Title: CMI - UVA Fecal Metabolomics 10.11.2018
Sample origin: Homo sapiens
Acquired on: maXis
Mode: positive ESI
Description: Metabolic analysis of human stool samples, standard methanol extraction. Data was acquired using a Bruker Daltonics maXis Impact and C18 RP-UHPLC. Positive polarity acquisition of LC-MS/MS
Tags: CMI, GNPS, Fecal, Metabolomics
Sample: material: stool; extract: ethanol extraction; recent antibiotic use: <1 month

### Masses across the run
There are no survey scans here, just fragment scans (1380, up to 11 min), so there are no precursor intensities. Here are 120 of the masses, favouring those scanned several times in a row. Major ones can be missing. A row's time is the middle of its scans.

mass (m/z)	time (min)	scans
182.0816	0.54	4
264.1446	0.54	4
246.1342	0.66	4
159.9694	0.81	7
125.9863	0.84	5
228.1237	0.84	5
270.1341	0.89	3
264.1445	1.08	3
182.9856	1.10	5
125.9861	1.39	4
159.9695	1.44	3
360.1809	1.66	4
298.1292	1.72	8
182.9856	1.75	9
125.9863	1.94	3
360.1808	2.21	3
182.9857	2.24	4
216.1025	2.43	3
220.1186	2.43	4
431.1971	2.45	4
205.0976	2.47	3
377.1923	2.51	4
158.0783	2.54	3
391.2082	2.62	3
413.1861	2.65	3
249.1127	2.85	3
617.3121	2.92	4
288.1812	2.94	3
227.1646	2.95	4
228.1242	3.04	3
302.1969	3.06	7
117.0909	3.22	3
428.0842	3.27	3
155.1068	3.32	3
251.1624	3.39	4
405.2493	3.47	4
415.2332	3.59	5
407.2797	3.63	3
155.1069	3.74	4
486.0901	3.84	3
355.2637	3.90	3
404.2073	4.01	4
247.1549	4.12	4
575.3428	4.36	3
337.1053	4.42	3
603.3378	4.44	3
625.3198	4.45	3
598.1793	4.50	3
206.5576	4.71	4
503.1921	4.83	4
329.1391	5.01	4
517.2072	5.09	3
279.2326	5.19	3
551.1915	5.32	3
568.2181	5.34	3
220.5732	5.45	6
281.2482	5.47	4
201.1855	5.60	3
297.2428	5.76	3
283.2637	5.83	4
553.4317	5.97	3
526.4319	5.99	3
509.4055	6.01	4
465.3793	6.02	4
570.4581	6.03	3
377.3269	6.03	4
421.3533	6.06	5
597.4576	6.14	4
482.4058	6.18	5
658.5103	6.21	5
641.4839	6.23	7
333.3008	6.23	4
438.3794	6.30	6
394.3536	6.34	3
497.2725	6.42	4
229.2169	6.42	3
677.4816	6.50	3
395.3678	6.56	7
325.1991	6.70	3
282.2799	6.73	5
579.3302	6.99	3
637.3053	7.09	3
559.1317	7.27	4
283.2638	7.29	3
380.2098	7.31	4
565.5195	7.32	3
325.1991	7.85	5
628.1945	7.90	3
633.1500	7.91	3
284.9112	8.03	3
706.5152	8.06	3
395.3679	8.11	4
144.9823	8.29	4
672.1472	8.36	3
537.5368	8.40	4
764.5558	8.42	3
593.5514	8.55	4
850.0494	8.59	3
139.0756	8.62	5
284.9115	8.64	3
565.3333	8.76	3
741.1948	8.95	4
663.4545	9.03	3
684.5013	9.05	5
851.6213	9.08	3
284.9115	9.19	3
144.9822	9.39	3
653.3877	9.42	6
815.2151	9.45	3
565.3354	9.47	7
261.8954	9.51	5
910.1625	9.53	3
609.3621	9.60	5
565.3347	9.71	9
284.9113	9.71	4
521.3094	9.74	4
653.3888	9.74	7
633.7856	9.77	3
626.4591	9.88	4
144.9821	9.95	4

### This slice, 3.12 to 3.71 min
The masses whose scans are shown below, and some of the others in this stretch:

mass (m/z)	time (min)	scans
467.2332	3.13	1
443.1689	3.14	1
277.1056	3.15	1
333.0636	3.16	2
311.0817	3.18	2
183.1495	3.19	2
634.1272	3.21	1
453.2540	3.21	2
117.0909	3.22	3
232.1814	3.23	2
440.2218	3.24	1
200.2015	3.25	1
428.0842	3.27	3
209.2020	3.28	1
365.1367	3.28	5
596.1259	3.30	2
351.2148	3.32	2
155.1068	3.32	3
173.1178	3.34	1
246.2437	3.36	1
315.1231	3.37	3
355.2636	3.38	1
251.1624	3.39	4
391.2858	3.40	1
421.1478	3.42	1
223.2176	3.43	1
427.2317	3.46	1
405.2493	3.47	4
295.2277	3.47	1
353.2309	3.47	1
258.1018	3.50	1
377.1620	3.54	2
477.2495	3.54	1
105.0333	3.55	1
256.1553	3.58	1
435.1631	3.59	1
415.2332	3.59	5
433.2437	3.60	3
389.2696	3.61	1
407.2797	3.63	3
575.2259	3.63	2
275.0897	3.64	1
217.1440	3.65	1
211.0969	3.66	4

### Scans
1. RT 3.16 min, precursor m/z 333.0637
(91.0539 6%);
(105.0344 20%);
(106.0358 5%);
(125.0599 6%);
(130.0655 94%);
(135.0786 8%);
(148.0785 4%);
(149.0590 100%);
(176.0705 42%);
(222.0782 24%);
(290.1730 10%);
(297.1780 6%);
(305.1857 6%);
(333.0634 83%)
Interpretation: [M+Na]+ of C12H14N4O4S; best candidate, uncertain: Sulfadimethoxine, COc1cc(NS(=O)(=O)c2ccc(N)cc2)nc(OC)n1. Class: Benzene and substituted derivatives. This ion alone may not settle the call.
Peak assignments: 91.0539 C7H7+ | 105.0344 C7H5O+ | 125.0599 C7H9O2+ | 130.0655 C9H8N+ | 149.0590 C9H9O2+ loss of C3H5N4NaO2S | 176.0705 C10H10NO2+ loss of C2H4N3NaO2S | 333.0634 C12H14N4NaO4S+ precursor

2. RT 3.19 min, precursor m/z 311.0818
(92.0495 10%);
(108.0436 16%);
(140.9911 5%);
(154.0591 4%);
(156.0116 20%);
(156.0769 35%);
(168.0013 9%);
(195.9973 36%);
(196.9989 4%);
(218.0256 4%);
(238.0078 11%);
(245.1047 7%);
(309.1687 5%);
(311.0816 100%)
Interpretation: Elutes with scan 1, and the two masses fit one molecule, C12H14N4O4S, as [M+Na]+ there and [M+H]+ here. [M+H]+ of C12H14N4O4S; best candidate, uncertain: Sulfadimethoxine, COc1cc(NS(=O)(=O)c2ccc(N)cc2)nc(OC)n1. Class: Benzene and substituted derivatives.
Chance of each structure for C12H14N4O4S [M+H]+: Sulfadimethoxine, COc1cc(NS(=O)(=O)c2ccc(N)cc2)nc(OC)n1 (0.58) | sulphamoprine, COc1cc(OC)nc(NS(=O)(=O)c2ccc(N)cc2)n1 (0.13) | Sulfadoxine, COc1ncnc(NS(=O)(=O)c2ccc(N)cc2)c1OC (0.12) | other (0.17)
Peak assignments: 92.0495 C6H6N+ | 108.0436 C6H6NO+ | 156.0116 C6H6NO2S+ loss of C6H9N3O2 | 156.0769 C6H10N3O2+ loss of C6H5NO2S | 245.1047 C12H13N4O2+ loss of H2O2S | 311.0816 C12H15N4O4S+ precursor

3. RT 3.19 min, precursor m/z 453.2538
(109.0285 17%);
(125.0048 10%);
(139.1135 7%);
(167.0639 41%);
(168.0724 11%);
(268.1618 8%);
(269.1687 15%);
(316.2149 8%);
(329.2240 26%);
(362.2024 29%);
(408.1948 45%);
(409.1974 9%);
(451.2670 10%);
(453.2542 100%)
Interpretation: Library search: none. Formula: undetermined. Precursor loses C2H7N to 408.1948.

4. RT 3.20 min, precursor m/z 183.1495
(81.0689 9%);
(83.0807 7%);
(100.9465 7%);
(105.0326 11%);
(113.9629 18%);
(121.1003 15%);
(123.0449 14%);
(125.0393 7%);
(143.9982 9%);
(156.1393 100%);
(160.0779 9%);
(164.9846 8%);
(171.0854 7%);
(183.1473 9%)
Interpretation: Likely formula C10H18N2O ([M+H]+, ion C10H19N2O+).
Peak assignments: 81.0689 C6H9+ loss of C4H10N2O | 121.1003 C9H13+ loss of CH6N2O | 156.1393 C9H18NO+ loss of HCN | 183.1473 C10H19N2O+ precursor

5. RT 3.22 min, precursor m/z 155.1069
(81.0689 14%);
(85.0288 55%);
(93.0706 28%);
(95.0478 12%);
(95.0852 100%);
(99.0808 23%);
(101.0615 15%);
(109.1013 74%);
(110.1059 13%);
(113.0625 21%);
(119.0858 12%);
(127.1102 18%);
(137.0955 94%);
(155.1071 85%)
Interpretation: Likely formula C9H14O2 ([M+H]+, ion C9H15O2+).
Chance of each structure for C9H14O2 [M+H]+: 5-pent-1-enyloxolan-2-one, CCCC=CC1CCC(=O)O1 (0.14) | 5-(3-methylbut-1-enyl)oxolan-2-one, CC(C)C=CC1CCC(=O)O1 (0.04) | other (0.82)
Peak assignments: 81.0689 C6H9+ loss of C3H6O2 | 85.0288 C4H5O2+ loss of C5H10 | 93.0706 C7H9+ loss of C2H6O2 | 95.0852 C7H11+ loss of C2H4O2 | 99.0808 C6H11O+ loss of C3H4O | 109.1013 C8H13+ loss of CH2O2 | 119.0858 C9H11+ loss of 2 H2O | 137.0955 C9H13O+ loss of H2O | 155.1071 C9H15O2+ precursor

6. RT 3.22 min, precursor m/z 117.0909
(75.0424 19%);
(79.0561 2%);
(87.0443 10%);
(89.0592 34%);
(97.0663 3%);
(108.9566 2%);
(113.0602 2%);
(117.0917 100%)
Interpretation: Likely formula C6H12O2 ([M+H]+, ion C6H13O2+). A better scan would help confirm this.
Chance of each structure for C6H12O2 [M+H]+: hexanoate, CCCCCC(=O)O (0.21) | 2-Methylvaleric Acid, CCCC(C)C(=O)O (0.10) | ethyl butanoate, CCCC(=O)OCC (0.10) | Methyl pentanoate, CCCCC(=O)OC (0.08) | 2-ethylbutyric acid, CCC(CC)C(=O)O (0.06) | other (0.45)
Peak assignments: 87.0443 C4H7O2+ loss of C2H6 | 89.0592 C4H9O2+ loss of C2H4 | 117.0917 C6H13O2+ precursor

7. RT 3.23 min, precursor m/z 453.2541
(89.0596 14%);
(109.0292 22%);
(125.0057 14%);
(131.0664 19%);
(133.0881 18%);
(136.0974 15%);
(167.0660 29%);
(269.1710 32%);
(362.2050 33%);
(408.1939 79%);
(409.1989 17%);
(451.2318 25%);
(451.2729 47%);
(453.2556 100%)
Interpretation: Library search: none. Formula: undetermined. Precursor loses C2H7N to 408.1939. Low-mass fragments fit 136.0974 C5H14NO3+, 109.0292 C6H5O2+, 89.0596 C4H9O2+. Often a marker: 89.0596 (polyethylene glycol unit); isomers are possible.

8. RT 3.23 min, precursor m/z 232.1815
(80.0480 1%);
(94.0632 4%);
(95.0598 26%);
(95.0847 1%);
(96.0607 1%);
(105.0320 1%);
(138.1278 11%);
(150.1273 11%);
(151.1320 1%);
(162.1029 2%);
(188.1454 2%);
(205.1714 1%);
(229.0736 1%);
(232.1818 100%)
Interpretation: Likely formula C14H21N3 ([M+H]+, ion C14H22N3+).
Peak assignments: 95.0598 C5H7N2+ loss of C9H15N | 138.1278 C9H16N+ loss of C5H6N2 | 150.1273 C10H16N+ loss of C4H6N2 | 162.1029 C9H12N3+ loss of C5H10 | 232.1818 C14H22N3+ precursor

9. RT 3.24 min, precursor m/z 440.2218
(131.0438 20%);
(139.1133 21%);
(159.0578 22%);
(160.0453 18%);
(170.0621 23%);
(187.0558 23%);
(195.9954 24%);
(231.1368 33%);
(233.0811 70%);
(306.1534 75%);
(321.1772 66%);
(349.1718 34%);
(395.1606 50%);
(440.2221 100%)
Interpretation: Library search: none. Formula: undetermined. Precursor loses C2H7N to 395.1606.

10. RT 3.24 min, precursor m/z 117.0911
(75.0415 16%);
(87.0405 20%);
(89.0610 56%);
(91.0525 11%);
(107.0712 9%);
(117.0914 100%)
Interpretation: Ion formula C6H13O2+; adduct and structure open. A better scan would help confirm this.

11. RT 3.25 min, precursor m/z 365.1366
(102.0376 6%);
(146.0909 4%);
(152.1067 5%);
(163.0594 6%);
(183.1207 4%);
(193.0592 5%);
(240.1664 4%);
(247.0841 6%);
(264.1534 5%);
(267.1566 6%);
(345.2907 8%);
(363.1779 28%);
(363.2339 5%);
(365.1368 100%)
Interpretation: Best ion formula, uncertain: C20H22NaO5+. A better scan would help confirm this.

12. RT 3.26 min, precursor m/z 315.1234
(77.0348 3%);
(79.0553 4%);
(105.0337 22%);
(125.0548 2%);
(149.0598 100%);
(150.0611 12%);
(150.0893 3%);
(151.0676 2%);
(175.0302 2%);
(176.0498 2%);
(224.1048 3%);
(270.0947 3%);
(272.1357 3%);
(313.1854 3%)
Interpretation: Tentatively Diethylene glycol dibenzoate, O=C(OCCOCCOC(=O)c1ccccc1)c1ccccc1 or a related isomer (C18H18O5, [M+H]+). A better scan would help confirm this.
Chance of each structure for C18H18O5 [M+H]+: Diethylene glycol dibenzoate, O=C(OCCOCCOC(=O)c1ccccc1)c1ccccc1 (0.39) | other (0.61)
Peak assignments: 105.0337 C7H5O+ | 149.0598 C9H9O2+ loss of C9H10O3

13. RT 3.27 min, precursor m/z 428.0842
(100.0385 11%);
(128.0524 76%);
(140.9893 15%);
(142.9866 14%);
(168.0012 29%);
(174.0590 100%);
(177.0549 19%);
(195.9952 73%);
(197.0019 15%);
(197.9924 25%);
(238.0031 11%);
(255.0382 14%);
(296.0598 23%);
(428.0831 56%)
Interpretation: [M+H]+ of C18H19ClFN3O4S, probably Cc1onc(-c2c(F)cccc2Cl)c1C(=O)NCC1NC(C(=O)O)C(C)(C)S1.
Chance of each structure for C18H19ClFN3O4S [M+H]+: Cc1onc(-c2c(F)cccc2Cl)c1C(=O)NCC1NC(C(=O)O)C(C)(C)S1 (0.72) | other (0.28)
Peak assignments: 100.0385 C4H6NO2+ | 128.0524 C6H10NS+ | 174.0590 C7H12NO2S+ | 428.0831 C18H20ClFN3O4S+ precursor

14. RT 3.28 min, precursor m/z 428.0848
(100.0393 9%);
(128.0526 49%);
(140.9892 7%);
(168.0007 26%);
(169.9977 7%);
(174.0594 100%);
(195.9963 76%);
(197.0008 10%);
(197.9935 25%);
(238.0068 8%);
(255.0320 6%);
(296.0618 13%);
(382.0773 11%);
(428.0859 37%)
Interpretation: [M+H]+ of C18H19ClFN3O4S, probably Cc1onc(-c2c(F)cccc2Cl)c1C(=O)NCC1NC(C(=O)O)C(C)(C)S1. Class: Carboxylic acids and derivatives.
Chance of each structure for C18H19ClFN3O4S [M+H]+: Cc1onc(-c2c(F)cccc2Cl)c1C(=O)NCC1NC(C(=O)O)C(C)(C)S1 (0.74) | other (0.26)
Peak assignments: 100.0393 C4H6NO2+ | 128.0526 C6H10NS+ | 168.0007 C8H4ClFN+ | 174.0594 C7H12NO2S+ | 382.0773 C17H18ClFN3O2S+ loss of CH2O2 | 428.0859 C18H20ClFN3O4S+ precursor

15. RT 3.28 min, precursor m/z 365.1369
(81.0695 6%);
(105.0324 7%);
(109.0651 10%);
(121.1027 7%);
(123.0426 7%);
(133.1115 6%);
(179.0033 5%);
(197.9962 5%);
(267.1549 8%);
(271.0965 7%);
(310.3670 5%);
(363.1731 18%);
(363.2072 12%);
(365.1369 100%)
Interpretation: Best ion formula, uncertain: C20H22NaO5+. A better scan would help confirm this.

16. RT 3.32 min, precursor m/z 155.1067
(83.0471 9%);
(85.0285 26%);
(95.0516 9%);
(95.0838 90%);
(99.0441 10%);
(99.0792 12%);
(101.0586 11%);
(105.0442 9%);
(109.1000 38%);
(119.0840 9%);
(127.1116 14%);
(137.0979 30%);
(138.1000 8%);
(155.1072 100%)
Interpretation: Ion formula C9H15O2+; adduct and structure open. A better scan would help confirm this.

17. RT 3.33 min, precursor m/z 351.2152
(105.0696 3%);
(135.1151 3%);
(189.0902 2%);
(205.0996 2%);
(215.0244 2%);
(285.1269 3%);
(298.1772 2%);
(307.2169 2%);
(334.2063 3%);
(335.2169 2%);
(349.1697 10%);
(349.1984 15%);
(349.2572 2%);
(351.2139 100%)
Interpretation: Best ion formula, uncertain: C18H32NaO5+. A better scan would help confirm this.

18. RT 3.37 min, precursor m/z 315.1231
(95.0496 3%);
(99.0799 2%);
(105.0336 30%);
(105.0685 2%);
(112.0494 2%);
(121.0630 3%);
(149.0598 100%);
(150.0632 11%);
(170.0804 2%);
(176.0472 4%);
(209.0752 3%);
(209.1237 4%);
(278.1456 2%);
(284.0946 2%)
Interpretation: Tentatively Diethylene glycol dibenzoate, O=C(OCCOCCOC(=O)c1ccccc1)c1ccccc1 or a related isomer (C18H18O5, [M+H]+). A better scan would help confirm this.
Chance of each structure for C18H18O5 [M+H]+: Diethylene glycol dibenzoate, O=C(OCCOCCOC(=O)c1ccccc1)c1ccccc1 (0.36) | other (0.64)
Peak assignments: 105.0336 C7H5O+ | 149.0598 C9H9O2+ loss of C9H10O3

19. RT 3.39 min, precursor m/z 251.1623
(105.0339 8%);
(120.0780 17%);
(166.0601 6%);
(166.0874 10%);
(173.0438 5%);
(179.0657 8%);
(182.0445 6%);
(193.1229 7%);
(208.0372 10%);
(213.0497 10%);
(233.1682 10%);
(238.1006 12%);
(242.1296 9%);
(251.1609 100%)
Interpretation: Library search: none. Formula: undetermined.

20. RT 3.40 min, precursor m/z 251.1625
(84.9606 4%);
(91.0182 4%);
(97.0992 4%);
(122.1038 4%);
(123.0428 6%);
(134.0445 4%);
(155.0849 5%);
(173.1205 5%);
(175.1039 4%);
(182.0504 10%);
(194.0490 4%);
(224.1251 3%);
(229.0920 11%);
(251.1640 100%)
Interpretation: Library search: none. Formula: undetermined.

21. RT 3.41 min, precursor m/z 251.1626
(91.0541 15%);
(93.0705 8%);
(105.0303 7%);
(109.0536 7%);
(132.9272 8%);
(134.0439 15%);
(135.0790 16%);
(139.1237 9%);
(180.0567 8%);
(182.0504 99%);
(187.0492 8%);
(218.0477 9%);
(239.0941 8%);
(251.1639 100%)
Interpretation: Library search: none. Formula: undetermined. Low-mass fragments fit 91.0541 C7H7+.

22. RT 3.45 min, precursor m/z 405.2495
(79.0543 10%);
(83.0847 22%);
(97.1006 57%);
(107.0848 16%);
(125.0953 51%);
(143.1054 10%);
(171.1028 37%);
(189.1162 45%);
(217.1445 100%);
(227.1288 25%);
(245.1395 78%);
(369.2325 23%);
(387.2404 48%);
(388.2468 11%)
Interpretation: Best ion formula, uncertain: C20H37O8+.
Peak assignments: 79.0543 C6H7+ | 83.0847 C6H11+ | 97.1006 C7H13+ | 107.0848 C8H11+ | 125.0953 C8H13O+ | 143.1054 C8H15O2+ | 171.1028 C9H15O3+ | 217.1445 C11H21O4+ loss of C9H16O4 | 227.1288 C12H19O4+ loss of C8H18O4 | 245.1395 C12H21O5+ loss of C8H16O3 | 387.2404 C20H35O7+ loss of H2O

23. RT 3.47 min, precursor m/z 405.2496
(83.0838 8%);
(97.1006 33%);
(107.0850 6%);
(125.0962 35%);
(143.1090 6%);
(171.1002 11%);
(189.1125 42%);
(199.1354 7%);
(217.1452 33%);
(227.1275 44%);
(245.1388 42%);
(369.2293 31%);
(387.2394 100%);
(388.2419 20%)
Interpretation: Best ion formula, uncertain: C20H37O8+.
Peak assignments: 97.1006 C7H13+ | 107.0850 C8H11+ | 125.0962 C8H13O+ | 171.1002 C9H15O3+ | 189.1125 C9H17O4+ | 227.1275 C12H19O4+ loss of C8H18O4 | 245.1388 C12H21O5+ loss of C8H16O3 | 369.2293 C20H33O6+ loss of 2 H2O | 387.2394 C20H35O7+ loss of H2O

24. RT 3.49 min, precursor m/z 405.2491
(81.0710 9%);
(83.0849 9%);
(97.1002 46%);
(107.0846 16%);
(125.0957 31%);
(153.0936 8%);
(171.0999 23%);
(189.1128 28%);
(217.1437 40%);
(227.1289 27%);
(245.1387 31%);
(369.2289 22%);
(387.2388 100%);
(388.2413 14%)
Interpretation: Best ion formula, uncertain: C20H37O8+.
Peak assignments: 81.0710 C6H9+ | 83.0849 C6H11+ | 97.1002 C7H13+ | 107.0846 C8H11+ | 125.0957 C8H13O+ | 189.1128 C9H17O4+ | 217.1437 C11H21O4+ loss of C9H16O4 | 227.1289 C12H19O4+ loss of C8H18O4 | 245.1387 C12H21O5+ loss of C8H16O3 | 369.2289 C20H33O6+ loss of 2 H2O | 387.2388 C20H35O7+ loss of H2O

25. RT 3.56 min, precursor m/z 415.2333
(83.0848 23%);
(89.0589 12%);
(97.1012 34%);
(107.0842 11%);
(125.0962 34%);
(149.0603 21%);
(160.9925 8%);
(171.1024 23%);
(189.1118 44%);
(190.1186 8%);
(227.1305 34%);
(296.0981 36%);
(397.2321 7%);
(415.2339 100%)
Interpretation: Ion formula C21H35O8+; adduct and structure open. A better scan would help confirm this.
Peak assignments: 83.0848 C6H11+ | 89.0589 C4H9O2+ | 97.1012 C7H13+ | 107.0842 C8H11+ | 125.0962 C8H13O+ | 149.0603 C9H9O2+ | 171.1024 C9H15O3+ | 189.1118 C9H17O4+ | 415.2339 C21H35O8+ precursor

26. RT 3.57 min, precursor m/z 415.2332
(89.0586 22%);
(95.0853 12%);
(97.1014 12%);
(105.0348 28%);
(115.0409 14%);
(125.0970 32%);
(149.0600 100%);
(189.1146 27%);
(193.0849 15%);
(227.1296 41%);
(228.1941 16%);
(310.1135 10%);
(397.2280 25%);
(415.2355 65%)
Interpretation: Ion formula C21H35O8+; adduct and structure open. A better scan would help confirm this.
Peak assignments: 89.0586 C4H9O2+ | 95.0853 C7H11+ | 97.1014 C7H13+ | 125.0970 C8H13O+ | 149.0600 C9H9O2+ | 193.0849 C11H13O3+ | 415.2355 C21H35O8+ precursor

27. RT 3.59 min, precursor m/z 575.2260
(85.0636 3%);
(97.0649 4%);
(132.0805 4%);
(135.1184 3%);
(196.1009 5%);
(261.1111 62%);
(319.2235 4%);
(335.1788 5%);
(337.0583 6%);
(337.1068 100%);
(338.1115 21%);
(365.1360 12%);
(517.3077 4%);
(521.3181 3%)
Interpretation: Best ion formula, uncertain: C31H36NaO9+.

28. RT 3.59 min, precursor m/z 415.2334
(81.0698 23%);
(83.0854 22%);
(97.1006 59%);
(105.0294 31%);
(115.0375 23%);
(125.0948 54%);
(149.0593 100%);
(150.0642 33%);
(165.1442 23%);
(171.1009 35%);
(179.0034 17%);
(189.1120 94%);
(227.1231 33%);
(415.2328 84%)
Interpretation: Best ion formula, uncertain: C21H35O8+. A better scan would help confirm this.
Peak assignments: 81.0698 C6H9+ | 83.0854 C6H11+ | 97.1006 C7H13+ | 125.0948 C8H13O+ | 149.0593 C9H9O2+ | 171.1009 C9H15O3+ | 189.1120 C9H17O4+ | 415.2328 C21H35O8+ precursor

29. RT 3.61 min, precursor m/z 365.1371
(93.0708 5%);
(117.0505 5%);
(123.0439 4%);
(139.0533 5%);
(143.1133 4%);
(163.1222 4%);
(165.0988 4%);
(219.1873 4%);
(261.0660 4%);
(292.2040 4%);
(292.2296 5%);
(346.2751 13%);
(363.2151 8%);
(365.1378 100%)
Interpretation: Best ion formula, uncertain: C20H22NaO5+. A better scan would help confirm this.

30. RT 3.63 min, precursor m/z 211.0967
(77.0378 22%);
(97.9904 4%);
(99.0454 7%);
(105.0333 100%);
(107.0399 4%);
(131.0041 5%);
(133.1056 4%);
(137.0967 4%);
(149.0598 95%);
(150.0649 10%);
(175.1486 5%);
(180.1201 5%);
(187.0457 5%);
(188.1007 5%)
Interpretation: [M+H]+ of C11H14O4; best candidate, uncertain: 2-(2-Hydroxyethoxy)ethyl benzoate, O=C(OCCOCCO)c1ccccc1. Class: Benzene and substituted derivatives. A better scan would help confirm this.
Chance of each structure for C11H14O4 [M+H]+: 2-(2-Hydroxyethoxy)ethyl benzoate, O=C(OCCOCCO)c1ccccc1 (0.66) | other (0.34)
Peak assignments: 77.0378 C6H5+ loss of C5H10O4 | 105.0333 C7H5O+ loss of C4H10O3 | 137.0967 C9H13O+ loss of C2H2O3 | 149.0598 C9H9O2+ loss of C2H6O2

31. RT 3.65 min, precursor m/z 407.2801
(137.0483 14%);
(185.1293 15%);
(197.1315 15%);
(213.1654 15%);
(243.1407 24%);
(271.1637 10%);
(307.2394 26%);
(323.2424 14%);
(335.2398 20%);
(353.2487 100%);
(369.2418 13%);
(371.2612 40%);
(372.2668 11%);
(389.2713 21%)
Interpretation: Ion formula C24H39O5+; adduct and structure open. A better scan would help confirm this.

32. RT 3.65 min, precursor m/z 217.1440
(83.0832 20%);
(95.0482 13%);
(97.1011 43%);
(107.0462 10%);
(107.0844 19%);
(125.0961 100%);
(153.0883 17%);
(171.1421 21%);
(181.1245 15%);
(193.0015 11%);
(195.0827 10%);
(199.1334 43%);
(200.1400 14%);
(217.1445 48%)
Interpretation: Ion formula C11H21O4+; adduct and structure open.
Peak assignments: 95.0482 C6H7O+ | 97.1011 C7H13+ loss of C4H8O4 | 107.0844 C8H11+ | 125.0961 C8H13O+ loss of C3H8O3 | 199.1334 C11H19O3+ loss of H2O | 217.1445 C11H21O4+ precursor

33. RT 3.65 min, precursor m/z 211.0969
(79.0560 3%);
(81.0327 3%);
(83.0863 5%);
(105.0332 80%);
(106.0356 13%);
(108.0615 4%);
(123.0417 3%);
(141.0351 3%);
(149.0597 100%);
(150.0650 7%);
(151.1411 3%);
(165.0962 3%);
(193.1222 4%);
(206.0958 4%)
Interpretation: Likely formula C11H14O4 ([M+H]+, ion C11H15O4+). A better scan would help confirm this.
Chance of each structure for C11H14O4 [M+H]+: 2-(2-Hydroxyethoxy)ethyl benzoate, O=C(OCCOCCO)c1ccccc1 (0.34) | 2-(methoxymethoxy)ethyl benzoate, COCOCCOC(=O)c1ccccc1 (0.21) | other (0.45)
Peak assignments: 83.0863 C6H11+ loss of C5H4O4 | 105.0332 C7H5O+ loss of C4H10O3 | 149.0597 C9H9O2+ loss of C2H6O2

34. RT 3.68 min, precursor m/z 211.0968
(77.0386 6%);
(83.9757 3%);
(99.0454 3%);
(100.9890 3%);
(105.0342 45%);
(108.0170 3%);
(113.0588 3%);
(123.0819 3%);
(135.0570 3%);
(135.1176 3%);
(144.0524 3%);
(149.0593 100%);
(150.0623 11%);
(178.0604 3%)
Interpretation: [M+H]+ of C11H14O4; best candidate, uncertain: 2-(2-Hydroxyethoxy)ethyl benzoate, O=C(OCCOCCO)c1ccccc1. A better scan would help confirm this.
Chance of each structure for C11H14O4 [M+H]+: 2-(2-Hydroxyethoxy)ethyl benzoate, O=C(OCCOCCO)c1ccccc1 (0.66) | other (0.34)
Peak assignments: 77.0386 C6H5+ loss of C5H10O4 | 105.0342 C7H5O+ loss of C4H10O3 | 149.0593 C9H9O2+ loss of C2H6O2

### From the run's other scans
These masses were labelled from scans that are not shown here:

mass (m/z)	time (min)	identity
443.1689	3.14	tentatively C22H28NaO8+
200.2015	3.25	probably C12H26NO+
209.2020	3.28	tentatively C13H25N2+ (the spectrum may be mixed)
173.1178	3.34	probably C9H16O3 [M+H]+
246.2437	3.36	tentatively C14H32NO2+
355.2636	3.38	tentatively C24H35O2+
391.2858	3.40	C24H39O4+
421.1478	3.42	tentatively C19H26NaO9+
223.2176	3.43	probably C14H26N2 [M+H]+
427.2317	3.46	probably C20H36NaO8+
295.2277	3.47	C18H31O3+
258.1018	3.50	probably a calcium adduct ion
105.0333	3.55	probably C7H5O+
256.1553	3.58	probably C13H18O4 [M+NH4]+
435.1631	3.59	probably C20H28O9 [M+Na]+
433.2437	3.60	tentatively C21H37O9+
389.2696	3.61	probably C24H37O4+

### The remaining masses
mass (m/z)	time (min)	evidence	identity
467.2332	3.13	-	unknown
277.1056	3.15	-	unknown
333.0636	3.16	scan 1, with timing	probably [M+Na]+ of the molecule that gives 311.0817 (tentatively Sulfadimethoxine), often an added standard
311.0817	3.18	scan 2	tentatively Sulfadimethoxine, C12H14N4O4S [M+H]+, often an added standard
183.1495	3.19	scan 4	probably C10H18N2O [M+H]+
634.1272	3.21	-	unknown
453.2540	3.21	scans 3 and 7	unknown
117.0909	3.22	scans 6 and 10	probably C6H12O2 [M+H]+
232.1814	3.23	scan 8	probably C14H21N3 [M+H]+
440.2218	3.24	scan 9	unknown
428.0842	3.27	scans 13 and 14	likely Cc1onc(-c2c(F)cccc2Cl)c1C(=O)NCC1NC(C(=O)O)C(C)(C)S1, C18H19ClFN3O4S [M+H]+
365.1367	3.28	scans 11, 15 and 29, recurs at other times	tentatively C20H22NaO5+ (perhaps background, or a peak's tail)
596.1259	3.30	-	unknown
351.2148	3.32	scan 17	tentatively C18H32NaO5+
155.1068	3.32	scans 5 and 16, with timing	probably [M+H-H2O]+ of the molecule that gives 173.1178 (C9H16O3)
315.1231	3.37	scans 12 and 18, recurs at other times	tentatively Diethylene glycol dibenzoate or an isomer, C18H18O5 [M+H]+, usually a lab contaminant (perhaps background, or a peak's tail)
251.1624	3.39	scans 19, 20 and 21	unknown
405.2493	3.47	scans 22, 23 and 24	tentatively C20H37O8+
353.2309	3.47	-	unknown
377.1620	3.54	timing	probably [M+H-2H2O]+ of the molecule that gives 435.1631 (C20H28O9)
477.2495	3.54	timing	probably [2M+H]+ of the molecule that gives 256.1553 (C13H18O4)
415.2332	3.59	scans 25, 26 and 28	probably C21H35O8+
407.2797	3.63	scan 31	probably C24H39O5+
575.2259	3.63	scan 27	tentatively C31H36NaO9+
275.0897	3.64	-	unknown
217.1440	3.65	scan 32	C11H21O4+
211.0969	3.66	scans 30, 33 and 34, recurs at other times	tentatively 2-(2-Hydroxyethoxy)ethyl benzoate, C11H14O4 [M+H]+, usually a lab contaminant (perhaps background, or a peak's tail)

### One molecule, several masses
- At 3.18 min, 2 masses probably come from one molecule, tentatively Sulfadimethoxine (C12H14N4O4S), often an added standard: 311.0817 [M+H]+ and 333.0636 [M+Na]+.
- At 3.34 min, 2 masses probably come from one molecule, C9H16O3: 173.1178 [M+H]+ and 155.1068 [M+H-H2O]+.
- At 3.58 min, 2 masses probably come from one molecule, C13H18O4: 256.1553 [M+NH4]+ and 477.2495 [2M+H]+.
- At 3.59 min, 2 masses probably come from one molecule, C20H28O9: 435.1631 [M+Na]+ and 377.1620 [M+H-2H2O]+.